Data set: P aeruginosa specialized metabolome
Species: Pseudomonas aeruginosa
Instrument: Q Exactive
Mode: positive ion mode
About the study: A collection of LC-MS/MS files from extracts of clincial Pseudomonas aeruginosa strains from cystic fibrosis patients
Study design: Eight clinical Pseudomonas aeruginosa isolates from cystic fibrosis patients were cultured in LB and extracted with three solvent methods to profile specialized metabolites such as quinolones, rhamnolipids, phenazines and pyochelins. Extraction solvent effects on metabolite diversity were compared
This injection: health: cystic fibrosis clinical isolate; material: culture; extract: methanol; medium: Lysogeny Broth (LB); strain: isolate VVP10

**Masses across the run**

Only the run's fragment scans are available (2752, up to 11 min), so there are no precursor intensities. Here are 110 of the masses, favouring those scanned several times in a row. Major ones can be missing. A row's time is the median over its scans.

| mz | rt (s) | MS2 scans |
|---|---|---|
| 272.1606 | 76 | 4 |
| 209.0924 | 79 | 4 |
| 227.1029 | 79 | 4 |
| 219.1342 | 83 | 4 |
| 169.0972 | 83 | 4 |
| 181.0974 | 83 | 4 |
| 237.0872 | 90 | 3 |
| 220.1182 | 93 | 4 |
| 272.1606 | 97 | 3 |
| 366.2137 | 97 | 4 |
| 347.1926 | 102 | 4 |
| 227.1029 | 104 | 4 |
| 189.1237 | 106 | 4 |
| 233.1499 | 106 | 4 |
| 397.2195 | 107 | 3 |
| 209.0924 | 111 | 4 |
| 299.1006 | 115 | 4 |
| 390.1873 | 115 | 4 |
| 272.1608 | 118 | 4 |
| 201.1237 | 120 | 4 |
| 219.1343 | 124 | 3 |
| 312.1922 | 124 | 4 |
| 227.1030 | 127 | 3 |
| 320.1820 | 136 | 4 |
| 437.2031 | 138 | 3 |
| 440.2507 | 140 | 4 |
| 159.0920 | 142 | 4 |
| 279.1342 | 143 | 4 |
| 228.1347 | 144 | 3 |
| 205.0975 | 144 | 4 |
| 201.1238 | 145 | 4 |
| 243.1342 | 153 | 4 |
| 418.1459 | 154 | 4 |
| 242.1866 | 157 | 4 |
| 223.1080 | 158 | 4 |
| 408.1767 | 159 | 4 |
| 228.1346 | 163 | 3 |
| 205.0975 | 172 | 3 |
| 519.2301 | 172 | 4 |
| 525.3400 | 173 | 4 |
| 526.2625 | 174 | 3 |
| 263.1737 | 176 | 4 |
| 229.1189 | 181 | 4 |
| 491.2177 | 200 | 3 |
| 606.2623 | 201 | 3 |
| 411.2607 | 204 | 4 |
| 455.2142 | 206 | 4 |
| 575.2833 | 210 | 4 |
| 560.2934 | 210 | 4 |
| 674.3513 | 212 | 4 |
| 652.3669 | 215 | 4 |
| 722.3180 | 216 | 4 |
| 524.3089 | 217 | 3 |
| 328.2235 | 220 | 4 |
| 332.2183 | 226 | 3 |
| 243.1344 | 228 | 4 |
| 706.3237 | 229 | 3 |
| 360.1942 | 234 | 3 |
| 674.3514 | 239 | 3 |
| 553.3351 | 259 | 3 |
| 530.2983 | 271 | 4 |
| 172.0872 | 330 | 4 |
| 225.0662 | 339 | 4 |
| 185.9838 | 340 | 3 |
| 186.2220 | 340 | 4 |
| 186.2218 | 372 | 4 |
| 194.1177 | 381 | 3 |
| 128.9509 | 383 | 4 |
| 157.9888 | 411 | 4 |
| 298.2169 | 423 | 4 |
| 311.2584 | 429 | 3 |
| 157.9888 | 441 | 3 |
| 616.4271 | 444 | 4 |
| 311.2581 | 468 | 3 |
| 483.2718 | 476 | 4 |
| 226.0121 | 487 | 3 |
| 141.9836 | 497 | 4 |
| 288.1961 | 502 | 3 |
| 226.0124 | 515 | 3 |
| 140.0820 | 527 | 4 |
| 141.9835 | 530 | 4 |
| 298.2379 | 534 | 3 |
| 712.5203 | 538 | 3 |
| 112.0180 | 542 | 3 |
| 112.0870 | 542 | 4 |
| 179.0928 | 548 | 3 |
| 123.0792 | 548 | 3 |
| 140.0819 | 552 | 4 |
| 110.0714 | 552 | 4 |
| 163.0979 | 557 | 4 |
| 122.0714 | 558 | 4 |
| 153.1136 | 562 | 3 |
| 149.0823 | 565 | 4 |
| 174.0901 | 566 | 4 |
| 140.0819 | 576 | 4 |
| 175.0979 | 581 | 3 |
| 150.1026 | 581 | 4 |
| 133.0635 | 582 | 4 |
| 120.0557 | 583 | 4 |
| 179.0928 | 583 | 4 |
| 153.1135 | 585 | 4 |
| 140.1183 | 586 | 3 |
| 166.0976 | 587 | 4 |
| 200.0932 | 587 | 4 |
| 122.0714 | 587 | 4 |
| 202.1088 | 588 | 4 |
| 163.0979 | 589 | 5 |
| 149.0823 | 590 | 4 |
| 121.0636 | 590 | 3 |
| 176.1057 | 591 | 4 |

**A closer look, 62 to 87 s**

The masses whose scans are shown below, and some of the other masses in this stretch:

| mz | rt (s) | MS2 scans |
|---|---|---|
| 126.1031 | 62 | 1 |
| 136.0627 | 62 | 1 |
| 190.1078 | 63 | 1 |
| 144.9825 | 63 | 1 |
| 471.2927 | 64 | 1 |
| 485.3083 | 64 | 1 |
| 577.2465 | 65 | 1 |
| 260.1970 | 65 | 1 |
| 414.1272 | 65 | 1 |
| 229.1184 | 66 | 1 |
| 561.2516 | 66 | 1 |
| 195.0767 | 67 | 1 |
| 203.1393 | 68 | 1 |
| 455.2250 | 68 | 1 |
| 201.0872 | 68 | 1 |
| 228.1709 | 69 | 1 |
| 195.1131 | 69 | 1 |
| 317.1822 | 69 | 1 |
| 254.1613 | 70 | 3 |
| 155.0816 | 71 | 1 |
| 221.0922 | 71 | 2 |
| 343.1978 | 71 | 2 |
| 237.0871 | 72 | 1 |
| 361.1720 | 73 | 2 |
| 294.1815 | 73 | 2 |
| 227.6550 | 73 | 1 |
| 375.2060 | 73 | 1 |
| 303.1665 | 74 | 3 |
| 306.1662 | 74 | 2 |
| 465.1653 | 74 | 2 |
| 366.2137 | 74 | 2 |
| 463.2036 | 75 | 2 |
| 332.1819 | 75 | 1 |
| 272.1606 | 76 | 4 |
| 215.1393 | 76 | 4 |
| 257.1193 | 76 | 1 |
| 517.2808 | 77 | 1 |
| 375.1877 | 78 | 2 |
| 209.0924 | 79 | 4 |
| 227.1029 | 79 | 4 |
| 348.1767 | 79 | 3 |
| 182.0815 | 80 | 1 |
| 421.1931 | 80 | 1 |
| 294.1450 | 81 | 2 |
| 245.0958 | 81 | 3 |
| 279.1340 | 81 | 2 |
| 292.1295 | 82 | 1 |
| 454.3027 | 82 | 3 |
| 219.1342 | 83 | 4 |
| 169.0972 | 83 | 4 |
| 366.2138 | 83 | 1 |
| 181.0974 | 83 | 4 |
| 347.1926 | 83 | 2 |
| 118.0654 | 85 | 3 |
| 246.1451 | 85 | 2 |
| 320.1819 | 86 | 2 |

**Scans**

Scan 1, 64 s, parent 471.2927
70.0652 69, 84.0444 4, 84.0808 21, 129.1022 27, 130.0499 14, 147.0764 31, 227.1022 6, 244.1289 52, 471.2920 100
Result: The ion is C21H39N6O6+. (p = 1.00).
Peak assignments:
- 70.0652: C4H8N+
- 84.0444: C4H6NO+
- 84.0808: C5H10N+
- 129.1022: C6H13N2O+
- 130.0499: C5H8NO3+
- 147.0764: C5H11N2O3+
- 227.1022: C10H15N2O4+
- 244.1289: C10H18N3O4+
- 471.2920: precursor

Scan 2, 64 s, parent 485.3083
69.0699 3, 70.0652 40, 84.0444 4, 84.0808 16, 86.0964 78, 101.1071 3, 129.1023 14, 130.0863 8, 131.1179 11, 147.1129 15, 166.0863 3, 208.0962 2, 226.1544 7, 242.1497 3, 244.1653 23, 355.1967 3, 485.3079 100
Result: Ion C22H41N6O6+, likely [M+H]+ of C22H40N6O6; structure open. (p = 0.99). Likely class: Polypeptides.
Candidates for C22H40N6O6 [M+H]+, with the chance of each:
- CCC(C)C(N)C(=O)NC(CCC(N)=O)C(=O)N1CCCC1C(=O)NC(CCCCN)C(=O)O (in silico) 0.17
- CC(C)CC(N)C(=O)NC(CCC(N)=O)C(=O)N1CCCC1C(=O)NC(CCCCN)C(=O)O (in silico) 0.03
- something else 0.80
Peak assignments:
- 70.0652: C4H8N+
- 84.0444: C4H6NO+
- 84.0808: C5H10N+
- 86.0964: C5H12N+
- 101.1071: C5H13N2+
- 129.1023: C6H13N2O+
- 130.0863: C6H12NO2+
- 131.1179: C6H15N2O+
- 147.1129: C6H15N2O2+
- 226.1544: C11H20N3O2+
- 244.1653: C11H22N3O3+
- 485.3079: precursor

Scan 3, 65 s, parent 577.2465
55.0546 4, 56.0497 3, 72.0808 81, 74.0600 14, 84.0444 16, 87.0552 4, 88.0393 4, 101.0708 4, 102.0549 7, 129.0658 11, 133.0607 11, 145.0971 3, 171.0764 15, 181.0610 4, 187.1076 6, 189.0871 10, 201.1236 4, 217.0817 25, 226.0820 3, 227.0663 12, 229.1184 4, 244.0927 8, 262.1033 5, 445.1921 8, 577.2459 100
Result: Ion C22H37N6O12+, likely [M+H]+ of C22H36N6O12; structure open. (p = 0.90).
Candidates for C22H36N6O12 [M+H]+, with the chance of each:
- CC(C)C(NC(=O)C(CC(=O)O)NC(=O)C(N)C(C)O)C(=O)NC(CCC(=O)O)C(=O)NC(CC(N)=O)C(=O)O (in silico) 0.10
- something else 0.90
Peak assignments:
- 55.0546: C4H7+
- 72.0808: C4H10N+
- 74.0600: C3H8NO+
- 84.0444: C4H6NO+
- 87.0552: C3H7N2O+
- 88.0393: C3H6NO2+
- 101.0708: C4H9N2O+
- 102.0549: C4H8NO2+
- 129.0658: C5H9N2O2+
- 133.0607: C4H9N2O3+
- 171.0764: C7H11N2O3+
- 181.0610: C8H9N2O3+
- 187.1076: C8H15N2O3+
- 189.0871: C7H13N2O4+
- 201.1236: C9H17N2O3+
- 217.0817: C8H13N2O5+
- 227.0663: C9H11N2O5+
- 229.1184: C10H17N2O4+
- 244.0927: C9H14N3O5+
- 262.1033: C9H16N3O6+
- 445.1921: C18H29N4O9+
- 577.2459: precursor

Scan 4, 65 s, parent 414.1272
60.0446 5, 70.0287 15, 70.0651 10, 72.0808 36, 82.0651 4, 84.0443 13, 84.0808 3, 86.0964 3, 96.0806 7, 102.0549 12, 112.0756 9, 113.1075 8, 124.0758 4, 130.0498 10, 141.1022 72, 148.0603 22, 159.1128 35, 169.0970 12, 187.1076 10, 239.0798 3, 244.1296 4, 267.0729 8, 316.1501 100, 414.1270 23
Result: Ion C13H25N3O10P+, likely [M+H]+ of C13H24N3O10P; structure open. (p = 0.98).
Candidates for C13H24N3O10P [M+H]+, with the chance of each:
- CC(C)C(NC(=O)C(N)COP(=O)(O)O)C(=O)NC(CCC(=O)O)C(=O)O (in silico) 0.21
- something else 0.79
Peak assignments:
- 60.0446: C2H6NO+
- 70.0287: C3H4NO+
- 70.0651: C4H8N+
- 72.0808: C4H10N+
- 84.0443: C4H6NO+
- 96.0806: C6H10N+
- 102.0549: C4H8NO2+
- 112.0756: C6H10NO+
- 113.1075: C6H13N2+
- 130.0498: C5H8NO3+
- 141.1022: C7H13N2O+
- 148.0603: C5H10NO4+
- 159.1128: C7H15N2O2+
- 169.0970: C8H13N2O2+
- 187.1076: C8H15N2O3+
- 316.1501: C13H22N3O6+ loss of H3PO4
- 414.1270: precursor

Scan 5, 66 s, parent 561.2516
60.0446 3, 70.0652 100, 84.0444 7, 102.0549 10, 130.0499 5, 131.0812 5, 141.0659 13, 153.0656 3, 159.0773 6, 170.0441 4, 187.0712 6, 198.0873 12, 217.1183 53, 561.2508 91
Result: The ion is C22H37N6O11+. (p = 0.99).
Peak assignments:
- 70.0652: C4H8N+
- 84.0444: C4H6NO+
- 102.0549: C4H8NO2+
- 130.0499: C5H8NO3+
- 131.0812: C5H11N2O2+
- 141.0659: C6H9N2O2+
- 159.0773: C6H11N2O3+
- 170.0441: C7H8NO4+
- 187.0712: C7H11N2O4+
- 198.0873: C8H12N3O3+
- 217.1183: C9H17N2O4+
- 561.2508: precursor

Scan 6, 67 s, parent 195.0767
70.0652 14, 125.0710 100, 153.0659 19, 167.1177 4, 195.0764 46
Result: The ion is C9H11N2O3+. (p = 1.00).
Peak assignments:
- 70.0652: C4H8N+
- 125.0710: C6H9N2O+ loss of C3H2O2
- 153.0659: C7H9N2O2+ loss of C2H2O
- 195.0764: precursor

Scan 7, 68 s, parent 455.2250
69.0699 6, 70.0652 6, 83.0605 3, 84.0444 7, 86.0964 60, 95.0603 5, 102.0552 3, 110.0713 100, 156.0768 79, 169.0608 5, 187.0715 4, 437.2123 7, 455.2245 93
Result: Ion C19H31N6O7+, likely [M+H]+ of C19H30N6O7; structure open. (p = 0.98). Likely class: Polypeptides.
Candidates for C19H30N6O7 [M+H]+, with the chance of each:
- CCC(C)C(NC(=O)CNC(=O)C(N)CCC(=O)O)C(=O)NC(Cc1cnc[nH]1)C(=O)O (in silico) 0.12
- CC(C)CC(NC(=O)CNC(=O)C(N)CCC(=O)O)C(=O)NC(Cc1cnc[nH]1)C(=O)O (in silico) 0.04
- something else 0.84
Peak assignments:
- 69.0699: C5H9+
- 70.0652: C4H8N+
- 84.0444: C4H6NO+
- 86.0964: C5H12N+
- 95.0603: C5H7N2+
- 110.0713: C5H8N3+
- 156.0768: C6H10N3O2+
- 169.0608: C7H9N2O3+
- 187.0715: C7H11N2O4+
- 455.2245: precursor

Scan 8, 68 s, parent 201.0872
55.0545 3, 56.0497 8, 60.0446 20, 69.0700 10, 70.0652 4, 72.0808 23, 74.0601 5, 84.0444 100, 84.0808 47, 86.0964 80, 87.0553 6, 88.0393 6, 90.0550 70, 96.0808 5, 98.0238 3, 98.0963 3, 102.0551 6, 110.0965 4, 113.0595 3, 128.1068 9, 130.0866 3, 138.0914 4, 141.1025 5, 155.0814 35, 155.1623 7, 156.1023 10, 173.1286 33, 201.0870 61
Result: The ion is C8H13N2O4+. (p = 1.00).
Peak assignments:
- 56.0497: C3H6N+
- 60.0446: C2H6NO+
- 69.0700: C5H9+
- 70.0652: C4H8N+
- 72.0808: C4H10N+
- 74.0601: C3H8NO+
- 84.0444: C4H6NO+
- 84.0808: C5H10N+
- 86.0964: C5H12N+
- 87.0553: C3H7N2O+
- 88.0393: C3H6NO2+
- 90.0550: C3H8NO2+
- 96.0808: C6H10N+
- 102.0551: C4H8NO2+ loss of C4H5NO2
- 110.0965: C7H12N+ loss of CHNO4
- 155.0814: C7H11N2O2+ loss of CH2O2
- 201.0870: precursor

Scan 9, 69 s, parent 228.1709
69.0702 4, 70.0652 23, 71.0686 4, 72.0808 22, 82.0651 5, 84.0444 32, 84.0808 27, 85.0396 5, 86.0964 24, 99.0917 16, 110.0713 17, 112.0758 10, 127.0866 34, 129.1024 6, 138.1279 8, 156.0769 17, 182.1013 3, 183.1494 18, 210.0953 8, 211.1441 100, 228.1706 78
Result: Ion C11H22N3O2+, likely [M+H]+ of C11H21N3O2; structure open. (p = 0.86).
Candidates for C11H21N3O2 [M+H]+, with the chance of each:
- 3-(4-aminobutyl)-6-propan-2-ylpiperazine-2,5-dione, CC(C)C1NC(=O)C(CCCCN)NC1=O (in silico) 0.18
- something else 0.82
Peak assignments:
- 70.0652: C4H8N+
- 72.0808: C4H10N+
- 82.0651: C5H8N+
- 84.0444: C4H6NO+
- 84.0808: C5H10N+
- 85.0396: C3H5N2O+
- 86.0964: C5H12N+
- 99.0917: C5H11N2+
- 110.0713: C5H8N3+
- 112.0758: C6H10NO+
- 127.0866: C6H11N2O+
- 129.1024: C6H13N2O+ loss of C5H9NO
- 138.1279: C9H16N+ loss of C2H6N2O2
- 156.0769: C6H10N3O2+ loss of C5H12
- 183.1494: C10H19N2O+ loss of CH3NO
- 211.1441: C11H19N2O2+ loss of NH3
- 228.1706: precursor

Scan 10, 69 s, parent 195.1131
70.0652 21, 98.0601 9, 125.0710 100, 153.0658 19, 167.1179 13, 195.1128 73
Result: Ion C10H15N2O2+, likely [M+H]+ of C10H14N2O2; structure open. (p = 0.75).
Candidates for C10H14N2O2 [M+H]+, with the chance of each:
- O=C1C2CCCN2C(=O)C2CCCN12 0.47
- C=CCC1NC(=O)C2CCCN2C1=O 0.15
- 3,6-bis(prop-2-enyl)piperazine-2,5-dione, C=CCC1NC(=O)C(CC=C)NC1=O 0.06
- something else 0.32
Peak assignments:
- 70.0652: C4H8N+
- 98.0601: C5H8NO+ loss of C5H7NO
- 125.0710: C6H9N2O+ loss of C4H6O
- 153.0658: C7H9N2O2+ loss of C3H6
- 167.1179: C9H15N2O+ loss of CO
- 195.1128: precursor

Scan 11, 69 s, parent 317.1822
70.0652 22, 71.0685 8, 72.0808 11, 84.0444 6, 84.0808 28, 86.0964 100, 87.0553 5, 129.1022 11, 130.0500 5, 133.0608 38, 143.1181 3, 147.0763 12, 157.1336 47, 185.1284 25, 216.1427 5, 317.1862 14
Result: Ion C13H25N4O5+, likely [M+H]+ of C13H24N4O5; structure open. (p = 0.96).
Candidates for C13H24N4O5 [M+H]+, with the chance of each:
- Gly-Ile-Gln, CCC(C)C(NC(=O)CN)C(=O)NC(CCC(N)=O)C(=O)O 0.09
- Gly-Leu-Gln, CC(C)CC(NC(=O)CN)C(=O)NC(CCC(N)=O)C(=O)O 0.05
- Leu-Ala-Asn, CC(C)CC(N)C(=O)NC(C)C(=O)NC(CC(N)=O)C(=O)O 0.04
- something else 0.82
Peak assignments:
- 70.0652: C4H8N+
- 72.0808: C4H10N+
- 84.0444: C4H6NO+
- 84.0808: C5H10N+
- 86.0964: C5H12N+
- 87.0553: C3H7N2O+
- 129.1022: C6H13N2O+
- 130.0500: C5H8NO3+
- 133.0608: C4H9N2O3+
- 147.0763: C5H11N2O3+
- 157.1336: C8H17N2O+
- 185.1284: C9H17N2O2+

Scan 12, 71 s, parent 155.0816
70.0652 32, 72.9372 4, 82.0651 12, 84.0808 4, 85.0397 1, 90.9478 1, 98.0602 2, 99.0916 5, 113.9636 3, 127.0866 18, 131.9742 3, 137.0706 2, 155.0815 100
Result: The ion is C7H11N2O2+. (p = 1.00).
Peak assignments:
- 70.0652: C4H8N+ loss of C3H3NO2
- 82.0651: C5H8N+ loss of C2H3NO2
- 84.0808: C5H10N+ loss of C2HNO2
- 85.0397: C3H5N2O+ loss of C4H6O
- 98.0602: C5H8NO+ loss of C2H3NO
- 99.0916: C5H11N2+ loss of C2O2
- 127.0866: C6H11N2O+ loss of CO
- 137.0706: C7H9N2O+ loss of H2O
- 155.0815: precursor

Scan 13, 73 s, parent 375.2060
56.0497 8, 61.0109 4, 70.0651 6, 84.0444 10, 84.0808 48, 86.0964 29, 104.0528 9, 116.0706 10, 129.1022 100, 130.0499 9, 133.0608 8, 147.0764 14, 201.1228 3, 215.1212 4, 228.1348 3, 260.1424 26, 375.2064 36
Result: Ion C16H31N4O4S+, likely [M+H]+ of C16H30N4O4S; structure open. (p = 0.95).
Candidates for C16H30N4O4S [M+H]+, with the chance of each:
- Met-Lys-Pro, CSCCC(N)C(=O)NC(CCCCN)C(=O)N1CCCC1C(=O)O 0.47
- Lys-Met-Pro, CSCCC(NC(=O)C(N)CCCCN)C(=O)N1CCCC1C(=O)O 0.04
- something else 0.49
Peak assignments:
- 56.0497: C3H6N+
- 70.0651: C4H8N+
- 84.0444: C4H6NO+
- 84.0808: C5H10N+
- 86.0964: C5H12N+
- 104.0528: C4H10NS+
- 116.0706: C5H10NO2+
- 129.1022: C6H13N2O+
- 130.0499: C5H8NO3+
- 133.0608: C4H9N2O3+
- 147.0764: C5H11N2O3+
- 260.1424: C11H22N3O2S+
- 375.2064: precursor

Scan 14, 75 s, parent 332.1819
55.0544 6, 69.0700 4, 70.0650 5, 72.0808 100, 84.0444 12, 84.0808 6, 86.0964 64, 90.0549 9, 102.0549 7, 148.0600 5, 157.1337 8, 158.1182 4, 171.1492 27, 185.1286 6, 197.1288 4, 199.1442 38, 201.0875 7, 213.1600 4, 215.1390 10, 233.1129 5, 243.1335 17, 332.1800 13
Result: Ion C14H26N3O6+, likely [M+H]+ of C14H25N3O6; structure open. (p = 0.96).
Candidates for C14H25N3O6 [M+H]+, with the chance of each:
- Val-Val-Asp, CC(C)C(N)C(=O)NC(C(=O)NC(CC(=O)O)C(=O)O)C(C)C 0.16
- something else 0.84
Peak assignments:
- 55.0544: C4H7+
- 70.0650: C4H8N+
- 72.0808: C4H10N+
- 84.0444: C4H6NO+
- 84.0808: C5H10N+
- 86.0964: C5H12N+
- 90.0549: C3H8NO2+
- 102.0549: C4H8NO2+
- 148.0600: C5H10NO4+
- 157.1337: C8H17N2O+
- 171.1492: C9H19N2O+
- 185.1286: C9H17N2O2+
- 197.1288: C10H17N2O2+
- 199.1442: C10H19N2O2+
- 201.0875: C8H13N2O4+
- 215.1390: C10H19N2O3+
- 233.1129: C9H17N2O5+ loss of C5H9NO
- 243.1335: C11H19N2O4+ loss of C3H7NO2
- 332.1800: precursor

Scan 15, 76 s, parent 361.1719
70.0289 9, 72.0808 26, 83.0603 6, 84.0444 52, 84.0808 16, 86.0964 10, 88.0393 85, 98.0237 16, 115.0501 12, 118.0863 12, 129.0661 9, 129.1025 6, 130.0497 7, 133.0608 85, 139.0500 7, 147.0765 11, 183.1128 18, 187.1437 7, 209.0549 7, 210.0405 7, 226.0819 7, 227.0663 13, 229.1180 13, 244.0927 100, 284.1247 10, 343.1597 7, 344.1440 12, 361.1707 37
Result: [M+H]+ of C14H24N4O7; probably Asp-Gln-Val, CC(C)C(NC(=O)C(CCC(N)=O)NC(=O)C(N)CC(=O)O)C(=O)O or a near isomer. (p = 0.71).
Peak assignments:
- 70.0289: C3H4NO+
- 72.0808: C4H10N+
- 83.0603: C4H7N2+
- 84.0444: C4H6NO+
- 84.0808: C5H10N+
- 86.0964: C5H12N+
- 88.0393: C3H6NO2+
- 98.0237: C4H4NO2+
- 115.0501: C4H7N2O2+
- 118.0863: C5H12NO2+
- 129.0661: C5H9N2O2+
- 129.1025: C6H13N2O+
- 130.0497: C5H8NO3+
- 133.0608: C4H9N2O3+
- 139.0500: C6H7N2O2+
- 147.0765: C5H11N2O3+
- 183.1128: C9H15N2O2+
- 187.1437: C9H19N2O2+
- 226.0819: C9H12N3O4+
- 227.0663: C9H11N2O5+
- 229.1180: C10H17N2O4+
- 244.0927: C9H14N3O5+
- 284.1247: C12H18N3O5+ loss of C2H7NO2
- 361.1707: precursor

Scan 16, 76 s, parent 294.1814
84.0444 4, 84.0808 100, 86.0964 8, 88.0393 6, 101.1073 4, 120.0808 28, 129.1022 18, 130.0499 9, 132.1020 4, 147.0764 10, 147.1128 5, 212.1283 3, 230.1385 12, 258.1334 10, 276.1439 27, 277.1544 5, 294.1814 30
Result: The ion is C15H24N3O3+. (p = 1.00).
Peak assignments:
- 84.0808: C5H10N+
- 86.0964: C5H12N+
- 88.0393: C3H6NO2+
- 120.0808: C8H10N+
- 129.1022: C6H13N2O+
- 130.0499: C5H8NO3+
- 147.0764: C5H11N2O3+
- 147.1128: C6H15N2O2+
- 277.1544: C15H21N2O3+ loss of NH3
- 294.1814: precursor

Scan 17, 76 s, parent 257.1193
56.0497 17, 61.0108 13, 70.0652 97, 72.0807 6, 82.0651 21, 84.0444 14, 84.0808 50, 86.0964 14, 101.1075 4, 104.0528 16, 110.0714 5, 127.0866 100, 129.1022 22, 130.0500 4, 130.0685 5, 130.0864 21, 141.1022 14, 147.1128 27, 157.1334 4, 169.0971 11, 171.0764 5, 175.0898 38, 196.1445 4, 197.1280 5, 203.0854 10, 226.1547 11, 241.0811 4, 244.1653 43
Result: By mass alone: 56.0497 C3H6N+. No formula scored well. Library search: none.

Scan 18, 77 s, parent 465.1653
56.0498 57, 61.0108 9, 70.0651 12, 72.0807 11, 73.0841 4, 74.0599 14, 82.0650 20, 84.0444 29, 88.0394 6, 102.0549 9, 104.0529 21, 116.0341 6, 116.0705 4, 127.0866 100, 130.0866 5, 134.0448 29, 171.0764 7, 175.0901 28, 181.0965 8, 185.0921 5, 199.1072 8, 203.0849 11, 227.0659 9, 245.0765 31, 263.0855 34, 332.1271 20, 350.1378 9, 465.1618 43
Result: Ion C17H29N4O9S+, likely [M+H]+ of C17H28N4O9S; structure open. (p = 0.95).
Candidates for C17H28N4O9S [M+H]+, with the chance of each:
- CSCCC(NC(=O)C(C)N)C(=O)NC(CCC(=O)O)C(=O)NC(CC(=O)O)C(=O)O (in silico) 0.17
- something else 0.83
Peak assignments:
- 56.0498: C3H6N+
- 61.0108: C2H5S+
- 70.0651: C4H8N+
- 72.0807: C4H10N+
- 74.0599: C3H8NO+
- 82.0650: C5H8N+
- 84.0444: C4H6NO+
- 88.0394: C3H6NO2+
- 102.0549: C4H8NO2+
- 104.0529: C4H10NS+
- 116.0341: C4H6NO3+
- 116.0705: C5H10NO2+
- 127.0866: C6H11N2O+
- 130.0866: C6H12NO2+
- 134.0448: C4H8NO4+
- 171.0764: C7H11N2O3+
- 175.0901: C7H15N2OS+
- 181.0965: C9H13N2O2+
- 185.0921: C8H13N2O3+
- 199.1072: C9H15N2O3+
- 227.0659: C9H11N2O5+
- 245.0765: C9H13N2O6+
- 332.1271: C13H22N3O5S+
- 350.1378: C13H24N3O6S+
- 465.1618: precursor

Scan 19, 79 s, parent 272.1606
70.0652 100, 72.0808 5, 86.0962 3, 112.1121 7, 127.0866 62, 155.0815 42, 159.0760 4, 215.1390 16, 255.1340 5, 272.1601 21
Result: [M+H]+ of C12H21N3O4; a weak lead is Gly-Pro-Val, CC(C)C(NC(=O)C1CCCN1C(=O)CN)C(=O)O or something close to it. (p = 0.68).
Peak assignments:
- 70.0652: C4H8N+
- 72.0808: C4H10N+
- 112.1121: C7H14N+
- 127.0866: C6H11N2O+
- 155.0815: C7H11N2O2+
- 215.1390: C10H19N2O3+ loss of C2H3NO
- 255.1340: C12H19N2O4+ loss of NH3
- 272.1601: precursor

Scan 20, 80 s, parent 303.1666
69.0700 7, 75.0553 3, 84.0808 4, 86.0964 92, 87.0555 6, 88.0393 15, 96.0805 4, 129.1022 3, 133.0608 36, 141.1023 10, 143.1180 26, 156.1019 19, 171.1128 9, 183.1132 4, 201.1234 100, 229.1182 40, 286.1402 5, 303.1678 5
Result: Ion C12H23N4O5+, likely [M+H]+ of C12H22N4O5; structure open. (p = 0.98).
Peak assignments:
- 69.0700: C5H9+
- 84.0808: C5H10N+
- 86.0964: C5H12N+
- 87.0555: C3H7N2O+
- 88.0393: C3H6NO2+
- 133.0608: C4H9N2O3+
- 141.1023: C7H13N2O+
- 143.1180: C7H15N2O+
- 156.1019: C8H14NO2+
- 171.1128: C8H15N2O2+
- 183.1132: C9H15N2O2+
- 201.1234: C9H17N2O3+
- 229.1182: C10H17N2O4+ loss of C2H6N2O
- 286.1402: C12H20N3O5+ loss of NH3
- 303.1678: precursor

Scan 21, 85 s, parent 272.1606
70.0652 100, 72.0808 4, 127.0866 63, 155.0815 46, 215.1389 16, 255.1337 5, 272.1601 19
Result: [M+H]+ of C12H21N3O4; a weak lead is Gly-Pro-Val, CC(C)C(NC(=O)C1CCCN1C(=O)CN)C(=O)O or something close to it. (p = 0.68). Likely class: Polypeptides.
Peak assignments:
- 70.0652: C4H8N+
- 72.0808: C4H10N+
- 127.0866: C6H11N2O+
- 155.0815: C7H11N2O2+
- 215.1389: C10H19N2O3+ loss of C2H3NO
- 255.1337: C12H19N2O4+ loss of NH3
- 272.1601: precursor

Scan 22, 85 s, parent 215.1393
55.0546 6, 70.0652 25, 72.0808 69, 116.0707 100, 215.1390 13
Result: [M+H]+ of C10H18N2O3; probably Valylproline, CC(C)C(N)C(=O)N1CCCC1C(=O)O or a near isomer. (p = 0.77).
Peak assignments:
- 55.0546: C4H7+
- 70.0652: C4H8N+
- 72.0808: C4H10N+
- 116.0707: C5H10NO2+ loss of C5H9NO
- 215.1390: precursor

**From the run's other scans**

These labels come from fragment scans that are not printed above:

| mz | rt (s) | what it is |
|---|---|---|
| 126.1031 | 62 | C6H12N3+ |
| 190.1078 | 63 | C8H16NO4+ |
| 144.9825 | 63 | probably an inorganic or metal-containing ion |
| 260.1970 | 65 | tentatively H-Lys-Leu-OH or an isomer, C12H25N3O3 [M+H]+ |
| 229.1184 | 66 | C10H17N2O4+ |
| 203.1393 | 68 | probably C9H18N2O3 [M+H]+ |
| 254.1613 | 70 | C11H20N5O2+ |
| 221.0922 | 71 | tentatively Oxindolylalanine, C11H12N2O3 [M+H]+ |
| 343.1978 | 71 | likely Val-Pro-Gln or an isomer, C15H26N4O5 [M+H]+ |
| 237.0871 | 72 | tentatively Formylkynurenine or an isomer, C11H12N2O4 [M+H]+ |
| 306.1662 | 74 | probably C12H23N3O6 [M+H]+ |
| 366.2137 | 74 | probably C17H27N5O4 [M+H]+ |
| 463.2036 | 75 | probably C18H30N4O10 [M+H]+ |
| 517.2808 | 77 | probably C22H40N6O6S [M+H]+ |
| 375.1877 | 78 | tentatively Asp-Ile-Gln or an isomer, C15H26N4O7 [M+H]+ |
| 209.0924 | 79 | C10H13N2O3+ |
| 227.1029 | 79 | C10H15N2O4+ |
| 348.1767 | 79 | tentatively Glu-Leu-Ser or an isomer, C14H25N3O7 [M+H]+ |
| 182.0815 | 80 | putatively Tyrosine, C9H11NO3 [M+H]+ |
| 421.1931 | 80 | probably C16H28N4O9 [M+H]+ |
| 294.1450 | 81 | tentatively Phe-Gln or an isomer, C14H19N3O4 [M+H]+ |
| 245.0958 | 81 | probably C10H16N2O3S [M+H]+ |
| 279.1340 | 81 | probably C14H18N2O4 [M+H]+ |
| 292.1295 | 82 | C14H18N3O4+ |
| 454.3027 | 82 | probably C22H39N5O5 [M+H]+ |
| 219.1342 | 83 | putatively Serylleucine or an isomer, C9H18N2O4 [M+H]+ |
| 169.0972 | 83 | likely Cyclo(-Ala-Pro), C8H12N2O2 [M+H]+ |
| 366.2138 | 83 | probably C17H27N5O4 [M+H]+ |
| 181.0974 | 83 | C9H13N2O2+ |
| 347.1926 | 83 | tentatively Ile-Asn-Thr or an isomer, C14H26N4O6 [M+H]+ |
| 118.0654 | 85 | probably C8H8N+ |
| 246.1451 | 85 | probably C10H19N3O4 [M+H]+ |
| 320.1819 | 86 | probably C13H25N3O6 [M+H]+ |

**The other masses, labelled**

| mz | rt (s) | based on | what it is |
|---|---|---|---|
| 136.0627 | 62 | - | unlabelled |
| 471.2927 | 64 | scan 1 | C21H39N6O6+ |
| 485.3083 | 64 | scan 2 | probably C22H40N6O6 [M+H]+ |
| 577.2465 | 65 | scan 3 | probably C22H36N6O12 [M+H]+ |
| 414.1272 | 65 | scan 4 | probably C13H24N3O10P [M+H]+ |
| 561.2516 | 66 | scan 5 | C22H37N6O11+ |
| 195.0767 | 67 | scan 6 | C9H11N2O3+ |
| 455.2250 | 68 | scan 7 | probably C19H30N6O7 [M+H]+ |
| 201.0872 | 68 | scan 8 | C8H13N2O4+ |
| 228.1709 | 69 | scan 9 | probably C11H21N3O2 [M+H]+ |
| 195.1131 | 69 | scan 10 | probably C10H14N2O2 [M+H]+ |
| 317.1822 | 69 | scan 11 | probably C13H24N4O5 [M+H]+ |
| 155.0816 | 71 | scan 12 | C7H11N2O2+ |
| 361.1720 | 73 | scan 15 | likely Asp-Gln-Val or an isomer, C14H24N4O7 [M+H]+ |
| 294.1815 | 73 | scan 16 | C15H24N3O3+ |
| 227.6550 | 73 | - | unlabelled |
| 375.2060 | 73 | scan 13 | probably C16H30N4O4S [M+H]+ |
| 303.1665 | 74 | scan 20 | probably C12H22N4O5 [M+H]+ |
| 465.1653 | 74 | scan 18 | probably C17H28N4O9S [M+H]+ |
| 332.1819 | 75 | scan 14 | probably C14H25N3O6 [M+H]+ |
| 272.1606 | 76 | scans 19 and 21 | tentatively Gly-Pro-Val or an isomer, C12H21N3O4 [M+H]+ |
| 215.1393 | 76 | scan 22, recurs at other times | likely Valylproline or an isomer, C10H18N2O3 [M+H]+ (perhaps background, or a peak's tail) |
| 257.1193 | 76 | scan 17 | unlabelled |